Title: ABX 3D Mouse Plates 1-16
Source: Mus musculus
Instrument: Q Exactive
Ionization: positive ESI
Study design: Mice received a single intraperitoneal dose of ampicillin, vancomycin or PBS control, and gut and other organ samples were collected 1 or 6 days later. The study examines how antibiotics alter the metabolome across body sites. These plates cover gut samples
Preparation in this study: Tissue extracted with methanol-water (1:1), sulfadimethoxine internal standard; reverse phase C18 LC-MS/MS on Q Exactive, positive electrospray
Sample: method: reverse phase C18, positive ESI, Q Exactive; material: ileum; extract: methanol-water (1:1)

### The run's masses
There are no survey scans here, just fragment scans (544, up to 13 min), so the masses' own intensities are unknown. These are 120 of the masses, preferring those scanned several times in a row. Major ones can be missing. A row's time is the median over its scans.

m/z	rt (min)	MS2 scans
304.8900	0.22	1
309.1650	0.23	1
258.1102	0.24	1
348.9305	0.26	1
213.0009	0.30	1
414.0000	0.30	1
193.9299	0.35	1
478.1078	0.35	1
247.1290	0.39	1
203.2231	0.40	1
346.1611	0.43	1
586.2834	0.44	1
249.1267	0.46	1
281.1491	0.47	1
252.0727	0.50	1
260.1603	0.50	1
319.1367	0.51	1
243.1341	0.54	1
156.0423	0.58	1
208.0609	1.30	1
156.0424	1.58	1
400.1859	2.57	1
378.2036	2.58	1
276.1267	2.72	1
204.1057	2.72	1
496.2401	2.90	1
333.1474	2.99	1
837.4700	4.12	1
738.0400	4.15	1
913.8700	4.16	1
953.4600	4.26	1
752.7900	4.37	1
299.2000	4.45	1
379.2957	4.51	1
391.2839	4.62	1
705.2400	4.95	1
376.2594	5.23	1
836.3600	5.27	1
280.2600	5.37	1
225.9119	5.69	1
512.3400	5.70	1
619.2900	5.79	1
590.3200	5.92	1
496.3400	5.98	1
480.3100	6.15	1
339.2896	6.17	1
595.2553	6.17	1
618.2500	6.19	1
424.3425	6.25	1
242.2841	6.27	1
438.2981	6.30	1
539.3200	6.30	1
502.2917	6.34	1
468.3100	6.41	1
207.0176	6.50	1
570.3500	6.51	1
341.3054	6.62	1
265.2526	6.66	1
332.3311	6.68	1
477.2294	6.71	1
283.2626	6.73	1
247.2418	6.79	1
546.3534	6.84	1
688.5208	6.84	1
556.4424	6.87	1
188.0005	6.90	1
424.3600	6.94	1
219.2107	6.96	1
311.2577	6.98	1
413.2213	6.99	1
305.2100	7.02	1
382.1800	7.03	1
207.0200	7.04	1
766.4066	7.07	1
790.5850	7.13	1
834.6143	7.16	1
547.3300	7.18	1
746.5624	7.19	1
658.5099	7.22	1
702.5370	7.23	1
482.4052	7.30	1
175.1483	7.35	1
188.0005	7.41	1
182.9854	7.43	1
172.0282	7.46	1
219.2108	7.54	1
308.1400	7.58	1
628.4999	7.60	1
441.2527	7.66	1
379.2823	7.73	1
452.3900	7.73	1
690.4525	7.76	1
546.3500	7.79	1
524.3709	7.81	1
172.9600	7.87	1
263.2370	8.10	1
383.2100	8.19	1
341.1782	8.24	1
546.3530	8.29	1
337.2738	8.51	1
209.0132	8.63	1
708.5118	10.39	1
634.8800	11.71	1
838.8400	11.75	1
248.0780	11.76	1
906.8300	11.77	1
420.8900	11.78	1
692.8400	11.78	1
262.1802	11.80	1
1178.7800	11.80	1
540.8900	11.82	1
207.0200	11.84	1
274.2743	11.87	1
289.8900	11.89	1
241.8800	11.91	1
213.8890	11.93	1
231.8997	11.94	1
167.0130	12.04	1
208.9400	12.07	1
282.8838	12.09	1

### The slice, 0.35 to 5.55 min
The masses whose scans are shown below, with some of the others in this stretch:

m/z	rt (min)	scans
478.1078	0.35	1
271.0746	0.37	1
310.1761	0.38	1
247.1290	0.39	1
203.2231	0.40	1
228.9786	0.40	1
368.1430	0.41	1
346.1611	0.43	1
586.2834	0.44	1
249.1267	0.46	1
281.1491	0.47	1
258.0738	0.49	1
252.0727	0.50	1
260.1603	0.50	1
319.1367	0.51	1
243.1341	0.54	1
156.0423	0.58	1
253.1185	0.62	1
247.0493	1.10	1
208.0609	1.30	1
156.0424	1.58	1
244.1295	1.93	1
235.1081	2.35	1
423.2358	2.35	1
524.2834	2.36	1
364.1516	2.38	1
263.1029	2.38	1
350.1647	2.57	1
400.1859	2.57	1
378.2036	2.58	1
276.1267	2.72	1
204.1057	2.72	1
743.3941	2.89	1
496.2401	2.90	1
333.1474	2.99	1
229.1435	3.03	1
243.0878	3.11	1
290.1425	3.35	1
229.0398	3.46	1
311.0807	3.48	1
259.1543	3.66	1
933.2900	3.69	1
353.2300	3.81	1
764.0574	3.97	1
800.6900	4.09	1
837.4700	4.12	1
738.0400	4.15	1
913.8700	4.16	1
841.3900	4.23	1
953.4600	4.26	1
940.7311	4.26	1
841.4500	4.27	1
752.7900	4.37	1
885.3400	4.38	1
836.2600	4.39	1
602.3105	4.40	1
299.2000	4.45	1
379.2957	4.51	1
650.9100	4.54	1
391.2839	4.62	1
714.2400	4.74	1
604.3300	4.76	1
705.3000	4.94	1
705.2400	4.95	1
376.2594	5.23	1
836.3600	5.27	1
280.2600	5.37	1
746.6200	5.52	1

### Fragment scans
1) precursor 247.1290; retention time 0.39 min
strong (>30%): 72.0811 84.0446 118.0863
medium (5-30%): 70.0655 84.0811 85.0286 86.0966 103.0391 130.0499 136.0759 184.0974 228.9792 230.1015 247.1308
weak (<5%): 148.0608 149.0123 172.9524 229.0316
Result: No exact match. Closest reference: gamma-Glutamylleucine, CC(C)CC(NC(=O)CCC(N)C(=O)O)C(=O)O ([M+H]+ 261.1445), shifted by -14.0157 (-CH2). Formula C10H18N2O5, [M+H]+. The formula is firmer than the structure.
Peak assignments:
- m/z 247.1308 C10H19N2O5+ precursor
- m/z 184.0974 C9H14NO3+ loss of CH5NO2
- m/z 130.0499 C5H8NO3+
- m/z 118.0863 C5H12NO2+
- m/z 86.0966 C5H12N+
- m/z 84.0446 C4H6NO+
- m/z 72.0811 C4H10N+

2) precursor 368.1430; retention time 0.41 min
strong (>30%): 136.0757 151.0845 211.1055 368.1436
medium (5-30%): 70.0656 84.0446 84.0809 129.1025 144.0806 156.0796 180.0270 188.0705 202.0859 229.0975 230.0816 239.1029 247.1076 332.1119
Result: C14H23N3NaO7+; most likely C14H23N3O7 as [M+Na]+. No structure assigned. This ion alone may not settle the call.
Peak assignments:
- m/z 368.1436 C14H23N3NaO7+ precursor
- m/z 247.1076 C13H15N2O3+
- m/z 239.1029 C11H15N2O4+
- m/z 230.0816 C13H12NO3+
- m/z 229.0975 C13H13N2O2+
- m/z 211.1055 C8H16N2NaO3+
- m/z 202.0859 C12H12NO2+
- m/z 188.0705 C11H10NO2+
- m/z 180.0270 C6H7NNaO4+
- m/z 151.0845 C6H12N2NaO+
- m/z 144.0806 C10H10N+
- m/z 136.0757 C8H10NO+
- m/z 129.1025 C6H13N2O+
- m/z 84.0809 C5H10N+
- m/z 84.0446 C4H6NO+
- m/z 70.0656 C4H8N+

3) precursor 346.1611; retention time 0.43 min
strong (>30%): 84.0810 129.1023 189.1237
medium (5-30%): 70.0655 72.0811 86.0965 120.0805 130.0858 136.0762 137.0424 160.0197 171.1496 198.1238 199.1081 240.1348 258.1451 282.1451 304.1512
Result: Elutes with scan 2, and the two masses fit one molecule, C14H23N3O7, as [M+Na]+ there and [M+H]+ here. That would make the ion C14H24N3O7+.
Peak assignments:
- m/z 304.1512 C12H22N3O6+ loss of C2H2O
- m/z 282.1451 C13H20N3O4+ loss of CH2O2 + H2O
- m/z 258.1451 C11H20N3O4+ loss of C3H4O3
- m/z 240.1348 C11H18N3O3+
- m/z 199.1081 C9H15N2O3+
- m/z 198.1238 C9H16N3O2+
- m/z 189.1237 C8H17N2O3+
- m/z 171.1496 C9H19N2O+
- m/z 136.0762 C8H10NO+
- m/z 130.0858 C6H12NO2+
- m/z 129.1023 C6H13N2O+
- m/z 120.0805 C8H10N+
- m/z 86.0965 C5H12N+
- m/z 84.0810 C5H10N+
- m/z 72.0811 C4H10N+
- m/z 70.0655 C4H8N+
Chance of each structure for C14H23N3O7 [M+H]+:
- CC(=O)NCCCCC(NC(=O)C(CC(=O)O)NC(C)=O)C(=O)O (in silico) (11%)
- CC(=O)NC(CCCCNC(=O)CC(NC(C)=O)C(=O)O)C(=O)O (in silico) (3%)
- something else (86%)

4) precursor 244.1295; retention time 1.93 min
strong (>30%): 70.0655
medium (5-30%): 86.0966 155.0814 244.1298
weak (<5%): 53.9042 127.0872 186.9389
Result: [M+H]+ of C10H17N3O4; a weak lead is Pro-Gly-Ala, CC(NC(=O)CNC(=O)C1CCCN1)C(=O)O or something close to it.
Peak assignments:
- m/z 244.1298 C10H18N3O4+ precursor
- m/z 155.0814 C7H11N2O2+ loss of C3H7NO2
- m/z 86.0966 C5H12N+
- m/z 70.0655 C4H8N+
Chance of each structure for C10H17N3O4 [M+H]+:
- Pro-Gly-Ala, CC(NC(=O)CNC(=O)C1CCCN1)C(=O)O (28%)
- something else (72%)

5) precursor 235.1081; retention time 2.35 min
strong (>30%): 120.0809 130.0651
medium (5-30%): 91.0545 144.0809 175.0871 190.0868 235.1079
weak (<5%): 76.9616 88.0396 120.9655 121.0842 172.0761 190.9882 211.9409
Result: The ion is C12H15N2O3+.
Peak assignments:
- m/z 235.1079 C12H15N2O3+ precursor
- m/z 190.0868 C11H12NO2+ loss of CH3NO
- m/z 175.0871 C10H11N2O+ loss of C2H4O2
- m/z 144.0809 C10H10N+ loss of C2H5NO3
- m/z 130.0651 C9H8N+
- m/z 120.0809 C8H10N+
- m/z 91.0545 C7H7+
- m/z 88.0396 C3H6NO2+
Chance of each structure for C12H14N2O3 [M+H]+:
- 2-benzyl-6-oxo-1,3-diazinane-4-carboxylic acid, O=C1CC(C(=O)O)NC(Cc2ccccc2)N1 (7%)
- O=C(O)CC1NCC(c2ccccc2)NC1=O (in silico) (5%)
- something else (88%)

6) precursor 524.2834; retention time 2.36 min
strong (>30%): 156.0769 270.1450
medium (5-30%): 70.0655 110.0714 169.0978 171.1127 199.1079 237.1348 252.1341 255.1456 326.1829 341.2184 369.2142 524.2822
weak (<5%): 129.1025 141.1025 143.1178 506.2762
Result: C23H38N7O7+; most likely C23H37N7O7 as [M+H]+. No structure assigned.
Peak assignments:
- m/z 524.2822 C23H38N7O7+ precursor
- m/z 369.2142 C17H29N4O5+
- m/z 341.2184 C16H29N4O4+
- m/z 326.1829 C14H24N5O4+
- m/z 270.1450 C12H20N3O4+
- m/z 255.1456 C11H19N4O3+
- m/z 252.1341 C12H18N3O3+
- m/z 237.1348 C11H17N4O2+
- m/z 199.1079 C9H15N2O3+
- m/z 171.1127 C8H15N2O2+
- m/z 169.0978 C8H13N2O2+
- m/z 156.0769 C6H10N3O2+
- m/z 110.0714 C5H8N3+
- m/z 70.0655 C4H8N+
Chance of each structure for C23H37N7O7 [M+H]+:
- CC(NC(=O)C1CCCN1C(=O)C(N)C(C)O)C(=O)NC(C(=O)NC(Cc1cnc[nH]1)C(=O)O)C(C)C (in silico) (18%)
- something else (82%)

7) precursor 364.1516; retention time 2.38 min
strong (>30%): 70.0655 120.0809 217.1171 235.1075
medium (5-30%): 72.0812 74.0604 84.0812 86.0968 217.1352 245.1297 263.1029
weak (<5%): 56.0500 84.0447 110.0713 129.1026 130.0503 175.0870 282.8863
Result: Best ion formula, uncertain: C17H22N3O6+. A better scan would help confirm this.
Peak assignments:
- m/z 263.1029 C13H15N2O4+
- m/z 245.1297 C14H17N2O2+
- m/z 235.1075 C12H15N2O3+
- m/z 175.0870 C10H11N2O+
- m/z 129.1026 C6H13N2O+
- m/z 120.0809 C8H10N+
- m/z 86.0968 C5H12N+
- m/z 84.0812 C5H10N+
- m/z 74.0604 C3H8NO+
- m/z 72.0812 C4H10N+
- m/z 70.0655 C4H8N+
Chance of each structure for C17H23N3O7 [M+H-H2O]+:
- Glu-Ser-Phe, NC(CCC(=O)O)C(=O)NC(CO)C(=O)NC(Cc1ccccc1)C(=O)O (21%)
- something else (79%)

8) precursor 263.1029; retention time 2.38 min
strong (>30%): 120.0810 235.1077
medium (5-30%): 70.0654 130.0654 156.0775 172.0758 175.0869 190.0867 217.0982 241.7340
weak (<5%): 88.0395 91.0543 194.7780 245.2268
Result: The ion is C13H15N2O4+.
Peak assignments:
- m/z 235.1077 C12H15N2O3+ loss of CO
- m/z 217.0982 C12H13N2O2+ loss of CH2O2
- m/z 190.0867 C11H12NO2+ loss of C2H3NO2
- m/z 175.0869 C10H11N2O+ loss of C3H4O3
- m/z 172.0758 C11H10NO+ loss of C2H5NO3
- m/z 130.0654 C9H8N+
- m/z 120.0810 C8H10N+
- m/z 91.0543 C7H7+
- m/z 88.0395 C3H6NO2+
- m/z 70.0654 C4H8N+

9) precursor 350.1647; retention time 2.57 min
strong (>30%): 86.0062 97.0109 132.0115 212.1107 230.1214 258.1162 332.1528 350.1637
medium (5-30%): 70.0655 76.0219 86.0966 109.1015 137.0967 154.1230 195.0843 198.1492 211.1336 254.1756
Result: C15H28NO6S+; most likely C15H27NO6S as [M+H]+. No structure assigned.
Peak assignments:
- m/z 350.1637 C15H28NO6S+ precursor
- m/z 332.1528 C15H26NO5S+ loss of H2O
- m/z 258.1162 C12H20NO3S+ loss of C3H8O3
- m/z 254.1756 C14H24NO3+ loss of CH4O3S
- m/z 230.1214 C11H20NO2S+
- m/z 212.1107 C11H18NOS+
- m/z 211.1336 C12H19O3+
- m/z 198.1492 C11H20NO2+
- m/z 154.1230 C9H16NO+
- m/z 137.0967 C9H13O+
- m/z 132.0115 C4H6NO2S+
- m/z 109.1015 C8H13+
- m/z 97.0109 C5H5S+
- m/z 86.0966 C5H12N+
- m/z 86.0062 C3H4NS+
- m/z 76.0219 C2H6NS+
- m/z 70.0655 C4H8N+
Chance of each structure for C15H27NO6S [M+H]+:
- O=C(CCCCCCCC1NC(C(=O)O)CS1)OCC(O)CO (in silico) (21%)
- something else (79%)

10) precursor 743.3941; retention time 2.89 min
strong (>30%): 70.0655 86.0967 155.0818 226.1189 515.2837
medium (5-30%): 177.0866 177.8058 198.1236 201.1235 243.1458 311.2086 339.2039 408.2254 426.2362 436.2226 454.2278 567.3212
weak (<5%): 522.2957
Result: C32H55N8O12+; most likely C32H54N8O12 as [M+H]+. No structure assigned.
Peak assignments:
- m/z 426.2362 C19H32N5O6+
- m/z 408.2254 C19H30N5O5+
- m/z 311.2086 C15H27N4O3+
- m/z 243.1458 C10H19N4O3+
- m/z 226.1189 C10H16N3O3+
- m/z 201.1235 C9H17N2O3+
- m/z 198.1236 C9H16N3O2+
- m/z 177.0866 C6H13N2O4+
- m/z 155.0818 C7H11N2O2+
- m/z 86.0967 C5H12N+
- m/z 70.0655 C4H8N+

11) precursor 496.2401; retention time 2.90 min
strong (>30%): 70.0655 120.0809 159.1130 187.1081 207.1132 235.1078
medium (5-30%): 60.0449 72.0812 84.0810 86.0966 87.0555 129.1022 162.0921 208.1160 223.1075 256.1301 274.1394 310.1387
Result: C22H34N5O8+; most likely C22H33N5O8 as [M+H]+. No structure assigned.
Peak assignments:
- m/z 274.1394 C11H20N3O5+
- m/z 256.1301 C11H18N3O4+
- m/z 235.1078 C12H15N2O3+
- m/z 223.1075 C11H15N2O3+
- m/z 207.1132 C11H15N2O2+
- m/z 187.1081 C8H15N2O3+
- m/z 162.0921 C10H12NO+
- m/z 159.1130 C7H15N2O2+
- m/z 129.1022 C6H13N2O+
- m/z 120.0809 C8H10N+
- m/z 87.0555 C3H7N2O+
- m/z 86.0966 C5H12N+
- m/z 84.0810 C5H10N+
- m/z 72.0812 C4H10N+
- m/z 70.0655 C4H8N+
- m/z 60.0449 C2H6NO+
Chance of each structure for C22H33N5O8 [M+H]+:
- CC(C)C(NC(=O)C(N)CO)C(=O)NC(CO)C(=O)NC(Cc1ccccc1)C(=O)NCC(=O)O (in silico) (22%)
- something else (78%)

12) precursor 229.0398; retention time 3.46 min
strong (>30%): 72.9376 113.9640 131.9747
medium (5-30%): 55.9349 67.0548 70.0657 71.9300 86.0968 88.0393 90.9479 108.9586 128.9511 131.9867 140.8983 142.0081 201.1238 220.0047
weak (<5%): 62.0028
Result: Reads as inorganic or metal-containing ion.

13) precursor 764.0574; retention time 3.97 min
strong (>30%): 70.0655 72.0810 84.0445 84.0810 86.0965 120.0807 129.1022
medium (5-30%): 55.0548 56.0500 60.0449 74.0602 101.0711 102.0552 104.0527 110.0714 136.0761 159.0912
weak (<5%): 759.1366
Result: Low-mass fragments fit 159.0912 C10H11N2+, 136.0761 C8H10NO+, 129.1022 C6H13N2O+, 120.0807 C8H10N+, 110.0714 C5H8N3+, 102.0552 C4H8NO2+, 101.0711 C4H9N2O+, 86.0965 C5H12N+, 84.0810 C5H10N+, 84.0445 C4H6NO+, 74.0602 C3H8NO+, 72.0810 C4H10N+, 70.0655 C4H8N+, 60.0449 C2H6NO+, 56.0500 C3H6N+, 55.0548 C4H7+. Commonly read as 136.0761 (tyrosine immonium), 120.0807 (phenylalanine immonium), 110.0714 (histidine immonium), though other structures fit. No confident formula. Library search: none.

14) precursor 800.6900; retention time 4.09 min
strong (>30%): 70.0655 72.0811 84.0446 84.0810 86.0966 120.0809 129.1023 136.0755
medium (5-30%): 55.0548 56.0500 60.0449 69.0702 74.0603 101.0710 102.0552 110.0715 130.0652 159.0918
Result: Low-mass fragments fit 159.0918 C10H11N2+, 136.0755 C8H10NO+, 130.0652 C9H8N+, 129.1023 C6H13N2O+, 120.0809 C8H10N+, 110.0715 C5H8N3+, 102.0552 C4H8NO2+, 101.0710 C4H9N2O+, 86.0966 C5H12N+, 84.0810 C5H10N+, 84.0446 C4H6NO+, 74.0603 C3H8NO+, 72.0811 C4H10N+, 70.0655 C4H8N+, 69.0702 C5H9+, 60.0449 C2H6NO+, 56.0500 C3H6N+, 55.0548 C4H7+. Commonly read as 159.0918 (tryptophan immonium), 136.0755 (tyrosine immonium), 130.0652 (indole methylene), though other structures fit. No confident formula. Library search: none.

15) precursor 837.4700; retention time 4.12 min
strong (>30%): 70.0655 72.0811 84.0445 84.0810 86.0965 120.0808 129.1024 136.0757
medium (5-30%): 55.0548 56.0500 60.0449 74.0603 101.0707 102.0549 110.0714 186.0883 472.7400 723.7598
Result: Low-mass fragments fit 136.0757 C8H10NO+, 129.1024 C6H13N2O+, 120.0808 C8H10N+, 110.0714 C5H8N3+, 102.0549 C4H8NO2+, 101.0707 C4H9N2O+, 86.0965 C5H12N+, 84.0810 C5H10N+, 84.0445 C4H6NO+, 74.0603 C3H8NO+, 72.0811 C4H10N+, 70.0655 C4H8N+, 60.0449 C2H6NO+, 56.0500 C3H6N+, 55.0548 C4H7+. Commonly read as 136.0757 (tyrosine immonium), 120.0808 (phenylalanine immonium), 110.0714 (histidine immonium), though other structures fit. No confident formula. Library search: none.

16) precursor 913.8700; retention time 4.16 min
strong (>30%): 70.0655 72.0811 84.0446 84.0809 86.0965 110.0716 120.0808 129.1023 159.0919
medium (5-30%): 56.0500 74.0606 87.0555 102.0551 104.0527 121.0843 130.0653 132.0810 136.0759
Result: Low-mass fragments fit 159.0919 C10H11N2+, 136.0759 C8H10NO+, 132.0810 C9H10N+, 130.0653 C9H8N+, 129.1023 C6H13N2O+, 120.0808 C8H10N+, 110.0716 C5H8N3+, 102.0551 C4H8NO2+, 87.0555 C3H7N2O+, 86.0965 C5H12N+, 84.0809 C5H10N+, 84.0446 C4H6NO+, 74.0606 C3H8NO+, 72.0811 C4H10N+, 70.0655 C4H8N+, 56.0500 C3H6N+. Commonly read as 159.0919 (tryptophan immonium), 136.0759 (tyrosine immonium), 130.0653 (indole methylene), though other structures fit. No confident formula. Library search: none.

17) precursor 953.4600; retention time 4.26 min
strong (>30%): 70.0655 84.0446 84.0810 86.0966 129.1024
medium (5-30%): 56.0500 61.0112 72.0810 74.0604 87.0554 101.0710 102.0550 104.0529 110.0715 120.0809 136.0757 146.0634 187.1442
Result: Low-mass fragments fit 136.0757 C8H10NO+, 129.1024 C6H13N2O+, 120.0809 C8H10N+, 110.0715 C5H8N3+, 102.0550 C4H8NO2+, 101.0710 C4H9N2O+, 87.0554 C3H7N2O+, 86.0966 C5H12N+, 84.0810 C5H10N+, 84.0446 C4H6NO+, 74.0604 C3H8NO+, 72.0810 C4H10N+, 70.0655 C4H8N+, 56.0500 C3H6N+. Commonly read as 120.0809 (phenylalanine immonium), 86.0966 (leucine or isoleucine immonium), 84.0810 (lysine or pipecolate immonium), though other structures fit. No confident formula. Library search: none.

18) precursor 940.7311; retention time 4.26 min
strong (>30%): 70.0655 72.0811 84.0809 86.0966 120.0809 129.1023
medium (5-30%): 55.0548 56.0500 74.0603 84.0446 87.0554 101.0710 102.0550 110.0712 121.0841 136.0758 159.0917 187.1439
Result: Low-mass fragments fit 159.0917 C10H11N2+, 136.0758 C8H10NO+, 129.1023 C6H13N2O+, 120.0809 C8H10N+, 110.0712 C5H8N3+, 102.0550 C4H8NO2+, 101.0710 C4H9N2O+, 87.0554 C3H7N2O+, 86.0966 C5H12N+, 84.0809 C5H10N+, 84.0446 C4H6NO+, 74.0603 C3H8NO+, 72.0811 C4H10N+, 70.0655 C4H8N+, 56.0500 C3H6N+, 55.0548 C4H7+. Commonly read as 159.0917 (tryptophan immonium), 136.0758 (tyrosine immonium), 120.0809 (phenylalanine immonium), though other structures fit. No confident formula. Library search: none.

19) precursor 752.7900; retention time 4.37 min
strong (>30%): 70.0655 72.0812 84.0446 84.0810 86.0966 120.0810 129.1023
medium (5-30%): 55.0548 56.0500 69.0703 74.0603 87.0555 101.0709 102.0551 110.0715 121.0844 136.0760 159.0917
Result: Low-mass fragments fit 159.0917 C10H11N2+, 136.0760 C8H10NO+, 129.1023 C6H13N2O+, 120.0810 C8H10N+, 110.0715 C5H8N3+, 102.0551 C4H8NO2+, 101.0709 C4H9N2O+, 87.0555 C3H7N2O+, 86.0966 C5H12N+, 84.0810 C5H10N+, 84.0446 C4H6NO+, 74.0603 C3H8NO+, 72.0812 C4H10N+, 70.0655 C4H8N+, 69.0703 C5H9+, 56.0500 C3H6N+, 55.0548 C4H7+. Commonly read as 159.0917 (tryptophan immonium), 136.0760 (tyrosine immonium), 120.0810 (phenylalanine immonium), though other structures fit. No confident formula. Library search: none.

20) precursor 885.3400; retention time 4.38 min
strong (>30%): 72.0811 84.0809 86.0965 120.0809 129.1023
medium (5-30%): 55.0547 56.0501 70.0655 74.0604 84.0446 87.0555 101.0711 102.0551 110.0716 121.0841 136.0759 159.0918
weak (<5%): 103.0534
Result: Low-mass fragments fit 159.0918 C10H11N2+, 136.0759 C8H10NO+, 129.1023 C6H13N2O+, 120.0809 C8H10N+, 110.0716 C5H8N3+, 102.0551 C4H8NO2+, 101.0711 C4H9N2O+, 87.0555 C3H7N2O+, 86.0965 C5H12N+, 84.0809 C5H10N+, 84.0446 C4H6NO+, 74.0604 C3H8NO+, 72.0811 C4H10N+, 70.0655 C4H8N+, 56.0501 C3H6N+, 55.0547 C4H7+. Commonly read as 136.0759 (tyrosine immonium), 120.0809 (phenylalanine immonium), 86.0965 (leucine or isoleucine immonium), though other structures fit. No confident formula. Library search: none.

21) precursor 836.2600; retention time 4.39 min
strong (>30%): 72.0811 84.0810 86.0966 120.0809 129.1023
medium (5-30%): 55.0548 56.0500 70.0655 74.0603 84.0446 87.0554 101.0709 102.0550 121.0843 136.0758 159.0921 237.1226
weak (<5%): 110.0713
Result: Low-mass fragments fit 159.0921 C10H11N2+, 136.0758 C8H10NO+, 129.1023 C6H13N2O+, 120.0809 C8H10N+, 102.0550 C4H8NO2+, 101.0709 C4H9N2O+, 87.0554 C3H7N2O+, 86.0966 C5H12N+, 84.0810 C5H10N+, 84.0446 C4H6NO+, 74.0603 C3H8NO+, 72.0811 C4H10N+, 70.0655 C4H8N+, 56.0500 C3H6N+, 55.0548 C4H7+. Commonly read as 136.0758 (tyrosine immonium), 120.0809 (phenylalanine immonium), 86.0966 (leucine or isoleucine immonium), though other structures fit. No confident formula. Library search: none.

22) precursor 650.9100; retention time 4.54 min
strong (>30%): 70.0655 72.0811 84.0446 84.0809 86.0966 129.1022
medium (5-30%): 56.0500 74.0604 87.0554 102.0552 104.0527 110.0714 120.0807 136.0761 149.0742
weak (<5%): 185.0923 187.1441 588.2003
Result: Low-mass fragments fit 136.0761 C8H10NO+, 129.1022 C6H13N2O+, 120.0807 C8H10N+, 110.0714 C5H8N3+, 102.0552 C4H8NO2+, 87.0554 C3H7N2O+, 86.0966 C5H12N+, 84.0809 C5H10N+, 84.0446 C4H6NO+, 74.0604 C3H8NO+, 72.0811 C4H10N+, 70.0655 C4H8N+, 56.0500 C3H6N+. Commonly read as 136.0761 (tyrosine immonium), 120.0807 (phenylalanine immonium), 110.0714 (histidine immonium), though other structures fit. No confident formula. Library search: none.

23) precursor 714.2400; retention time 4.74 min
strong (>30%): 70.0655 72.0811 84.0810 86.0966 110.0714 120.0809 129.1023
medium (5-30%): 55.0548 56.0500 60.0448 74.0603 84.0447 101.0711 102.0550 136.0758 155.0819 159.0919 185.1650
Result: Low-mass fragments fit 159.0919 C10H11N2+, 155.0819 C7H11N2O2+, 136.0758 C8H10NO+, 129.1023 C6H13N2O+, 120.0809 C8H10N+, 110.0714 C5H8N3+, 102.0550 C4H8NO2+, 101.0711 C4H9N2O+, 86.0966 C5H12N+, 84.0810 C5H10N+, 84.0447 C4H6NO+, 74.0603 C3H8NO+, 72.0811 C4H10N+, 70.0655 C4H8N+, 60.0448 C2H6NO+, 56.0500 C3H6N+, 55.0548 C4H7+. Commonly read as 120.0809 (phenylalanine immonium), 110.0714 (histidine immonium), 86.0966 (leucine or isoleucine immonium), though other structures fit. No confident formula. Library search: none.

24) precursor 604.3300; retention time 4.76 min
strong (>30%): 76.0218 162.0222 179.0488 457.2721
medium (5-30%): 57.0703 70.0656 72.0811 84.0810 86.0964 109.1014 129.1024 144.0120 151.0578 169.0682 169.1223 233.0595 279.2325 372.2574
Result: Low-mass fragments fit 169.1223 C10H17O2+, 129.1024 C6H13N2O+, 109.1014 C8H13+, 86.0964 C5H12N+, 84.0810 C5H10N+, 72.0811 C4H10N+, 70.0656 C4H8N+, 57.0703 C4H9+. Commonly read as 86.0964 (leucine or isoleucine immonium), 84.0810 (lysine or pipecolate immonium), 70.0656 (proline immonium), though other structures fit. No confident formula. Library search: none.

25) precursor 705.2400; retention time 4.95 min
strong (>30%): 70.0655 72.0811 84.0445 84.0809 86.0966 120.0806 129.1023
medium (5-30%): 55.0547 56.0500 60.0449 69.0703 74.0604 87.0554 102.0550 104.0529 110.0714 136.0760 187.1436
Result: Low-mass fragments fit 136.0760 C8H10NO+, 129.1023 C6H13N2O+, 120.0806 C8H10N+, 110.0714 C5H8N3+, 102.0550 C4H8NO2+, 87.0554 C3H7N2O+, 86.0966 C5H12N+, 84.0809 C5H10N+, 84.0445 C4H6NO+, 74.0604 C3H8NO+, 72.0811 C4H10N+, 70.0655 C4H8N+, 69.0703 C5H9+, 60.0449 C2H6NO+, 56.0500 C3H6N+, 55.0547 C4H7+. Commonly read as 136.0760 (tyrosine immonium), 120.0806 (phenylalanine immonium), 110.0714 (histidine immonium), though other structures fit. Ranked ion formulas (unconfirmed): C35H37N4O12+ 0.10. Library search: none.

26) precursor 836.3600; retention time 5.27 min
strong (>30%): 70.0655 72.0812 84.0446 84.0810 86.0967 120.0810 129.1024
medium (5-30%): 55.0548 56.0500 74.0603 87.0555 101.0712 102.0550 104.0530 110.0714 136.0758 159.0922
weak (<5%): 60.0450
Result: Low-mass fragments fit 159.0922 C10H11N2+, 136.0758 C8H10NO+, 129.1024 C6H13N2O+, 120.0810 C8H10N+, 110.0714 C5H8N3+, 102.0550 C4H8NO2+, 101.0712 C4H9N2O+, 87.0555 C3H7N2O+, 86.0967 C5H12N+, 84.0810 C5H10N+, 84.0446 C4H6NO+, 74.0603 C3H8NO+, 72.0812 C4H10N+, 70.0655 C4H8N+, 56.0500 C3H6N+, 55.0548 C4H7+. Commonly read as 136.0758 (tyrosine immonium), 120.0810 (phenylalanine immonium), 110.0714 (histidine immonium), though other structures fit. No confident formula. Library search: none.

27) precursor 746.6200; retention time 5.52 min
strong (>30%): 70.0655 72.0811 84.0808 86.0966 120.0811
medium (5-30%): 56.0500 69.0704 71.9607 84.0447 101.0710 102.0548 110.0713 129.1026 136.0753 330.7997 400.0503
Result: Low-mass fragments fit 129.1026 C6H13N2O+, 120.0811 C8H10N+, 110.0713 C5H8N3+, 102.0548 C4H8NO2+, 101.0710 C4H9N2O+, 86.0966 C5H12N+, 84.0808 C5H10N+, 84.0447 C4H6NO+, 72.0811 C4H10N+, 70.0655 C4H8N+, 69.0704 C5H9+, 56.0500 C3H6N+. Commonly read as 120.0811 (phenylalanine immonium), 110.0713 (histidine immonium), 86.0966 (leucine or isoleucine immonium), though other structures fit. No confident formula. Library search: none.

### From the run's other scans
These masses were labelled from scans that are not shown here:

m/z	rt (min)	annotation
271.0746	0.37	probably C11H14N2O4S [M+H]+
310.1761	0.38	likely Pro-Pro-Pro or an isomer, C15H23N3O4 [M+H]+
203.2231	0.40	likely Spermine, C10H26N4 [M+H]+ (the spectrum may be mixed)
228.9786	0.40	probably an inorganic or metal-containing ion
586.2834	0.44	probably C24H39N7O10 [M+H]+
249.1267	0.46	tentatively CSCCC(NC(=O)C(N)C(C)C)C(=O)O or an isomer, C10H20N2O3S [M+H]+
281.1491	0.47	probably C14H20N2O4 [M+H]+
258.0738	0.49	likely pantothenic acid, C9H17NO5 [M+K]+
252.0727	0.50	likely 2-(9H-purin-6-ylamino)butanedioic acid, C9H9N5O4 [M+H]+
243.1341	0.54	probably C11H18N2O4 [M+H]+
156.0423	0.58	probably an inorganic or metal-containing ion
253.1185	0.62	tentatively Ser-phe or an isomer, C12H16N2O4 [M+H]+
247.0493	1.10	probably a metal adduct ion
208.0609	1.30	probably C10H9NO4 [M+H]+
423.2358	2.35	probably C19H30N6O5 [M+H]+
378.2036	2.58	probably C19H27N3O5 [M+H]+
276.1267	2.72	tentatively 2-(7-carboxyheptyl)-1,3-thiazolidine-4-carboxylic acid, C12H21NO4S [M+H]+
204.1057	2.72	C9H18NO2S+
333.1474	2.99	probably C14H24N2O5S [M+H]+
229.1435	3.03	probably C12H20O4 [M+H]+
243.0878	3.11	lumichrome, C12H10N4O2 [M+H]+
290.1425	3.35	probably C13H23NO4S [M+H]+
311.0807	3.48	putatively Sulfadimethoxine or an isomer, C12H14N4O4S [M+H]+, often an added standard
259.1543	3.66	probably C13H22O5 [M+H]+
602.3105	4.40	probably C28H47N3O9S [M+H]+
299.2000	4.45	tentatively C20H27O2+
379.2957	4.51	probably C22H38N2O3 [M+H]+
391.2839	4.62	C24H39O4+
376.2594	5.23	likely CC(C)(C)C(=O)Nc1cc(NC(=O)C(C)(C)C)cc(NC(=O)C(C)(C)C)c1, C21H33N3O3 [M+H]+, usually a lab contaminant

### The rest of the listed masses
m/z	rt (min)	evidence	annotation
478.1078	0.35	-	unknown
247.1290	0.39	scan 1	probably C10H18N2O5 [M+H]+
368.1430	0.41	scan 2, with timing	probably [M+Na]+ of the molecule that gives 346.1611 (C14H23N3O7)
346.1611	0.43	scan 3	probably C14H23N3O7 [M+H]+
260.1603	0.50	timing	probably [M+NH4]+ of the molecule that gives 243.1341 (C11H18N2O4)
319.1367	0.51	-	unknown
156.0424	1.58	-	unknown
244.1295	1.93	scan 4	tentatively Pro-Gly-Ala or an isomer, C10H17N3O4 [M+H]+
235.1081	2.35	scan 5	C12H15N2O3+
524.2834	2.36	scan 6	probably C23H37N7O7 [M+H]+
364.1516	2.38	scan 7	tentatively C17H22N3O6+
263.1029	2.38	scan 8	C13H15N2O4+
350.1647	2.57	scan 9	probably C15H27NO6S [M+H]+
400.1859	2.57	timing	probably [M+Na]+ of the molecule that gives 378.2036 (C19H27N3O5)
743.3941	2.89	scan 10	probably C32H54N8O12 [M+H]+
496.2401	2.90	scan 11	probably C22H33N5O8 [M+H]+
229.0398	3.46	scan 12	probably an inorganic or metal-containing ion
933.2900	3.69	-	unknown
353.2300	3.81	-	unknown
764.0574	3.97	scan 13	unknown
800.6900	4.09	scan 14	unknown
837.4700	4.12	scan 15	unknown
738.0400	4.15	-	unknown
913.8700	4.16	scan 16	unknown
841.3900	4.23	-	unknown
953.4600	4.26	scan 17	unknown
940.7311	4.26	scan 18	unknown
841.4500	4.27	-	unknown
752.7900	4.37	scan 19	unknown
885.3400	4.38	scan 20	unknown
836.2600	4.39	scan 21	unknown
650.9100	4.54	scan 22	unknown
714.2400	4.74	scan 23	unknown
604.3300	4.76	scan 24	unknown
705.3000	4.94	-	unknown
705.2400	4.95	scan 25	unknown
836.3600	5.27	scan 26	unknown
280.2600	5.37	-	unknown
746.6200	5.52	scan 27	unknown

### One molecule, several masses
- At 0.43 min, 2 masses probably come from one molecule, C14H23N3O7: 346.1611 [M+H]+ and 368.1430 [M+Na]+.
- At 0.54 min, 2 masses probably come from one molecule, C11H18N2O4: 243.1341 [M+H]+ and 260.1603 [M+NH4]+.
- At 2.58 min, 2 masses probably come from one molecule, C19H27N3O5: 378.2036 [M+H]+ and 400.1859 [M+Na]+.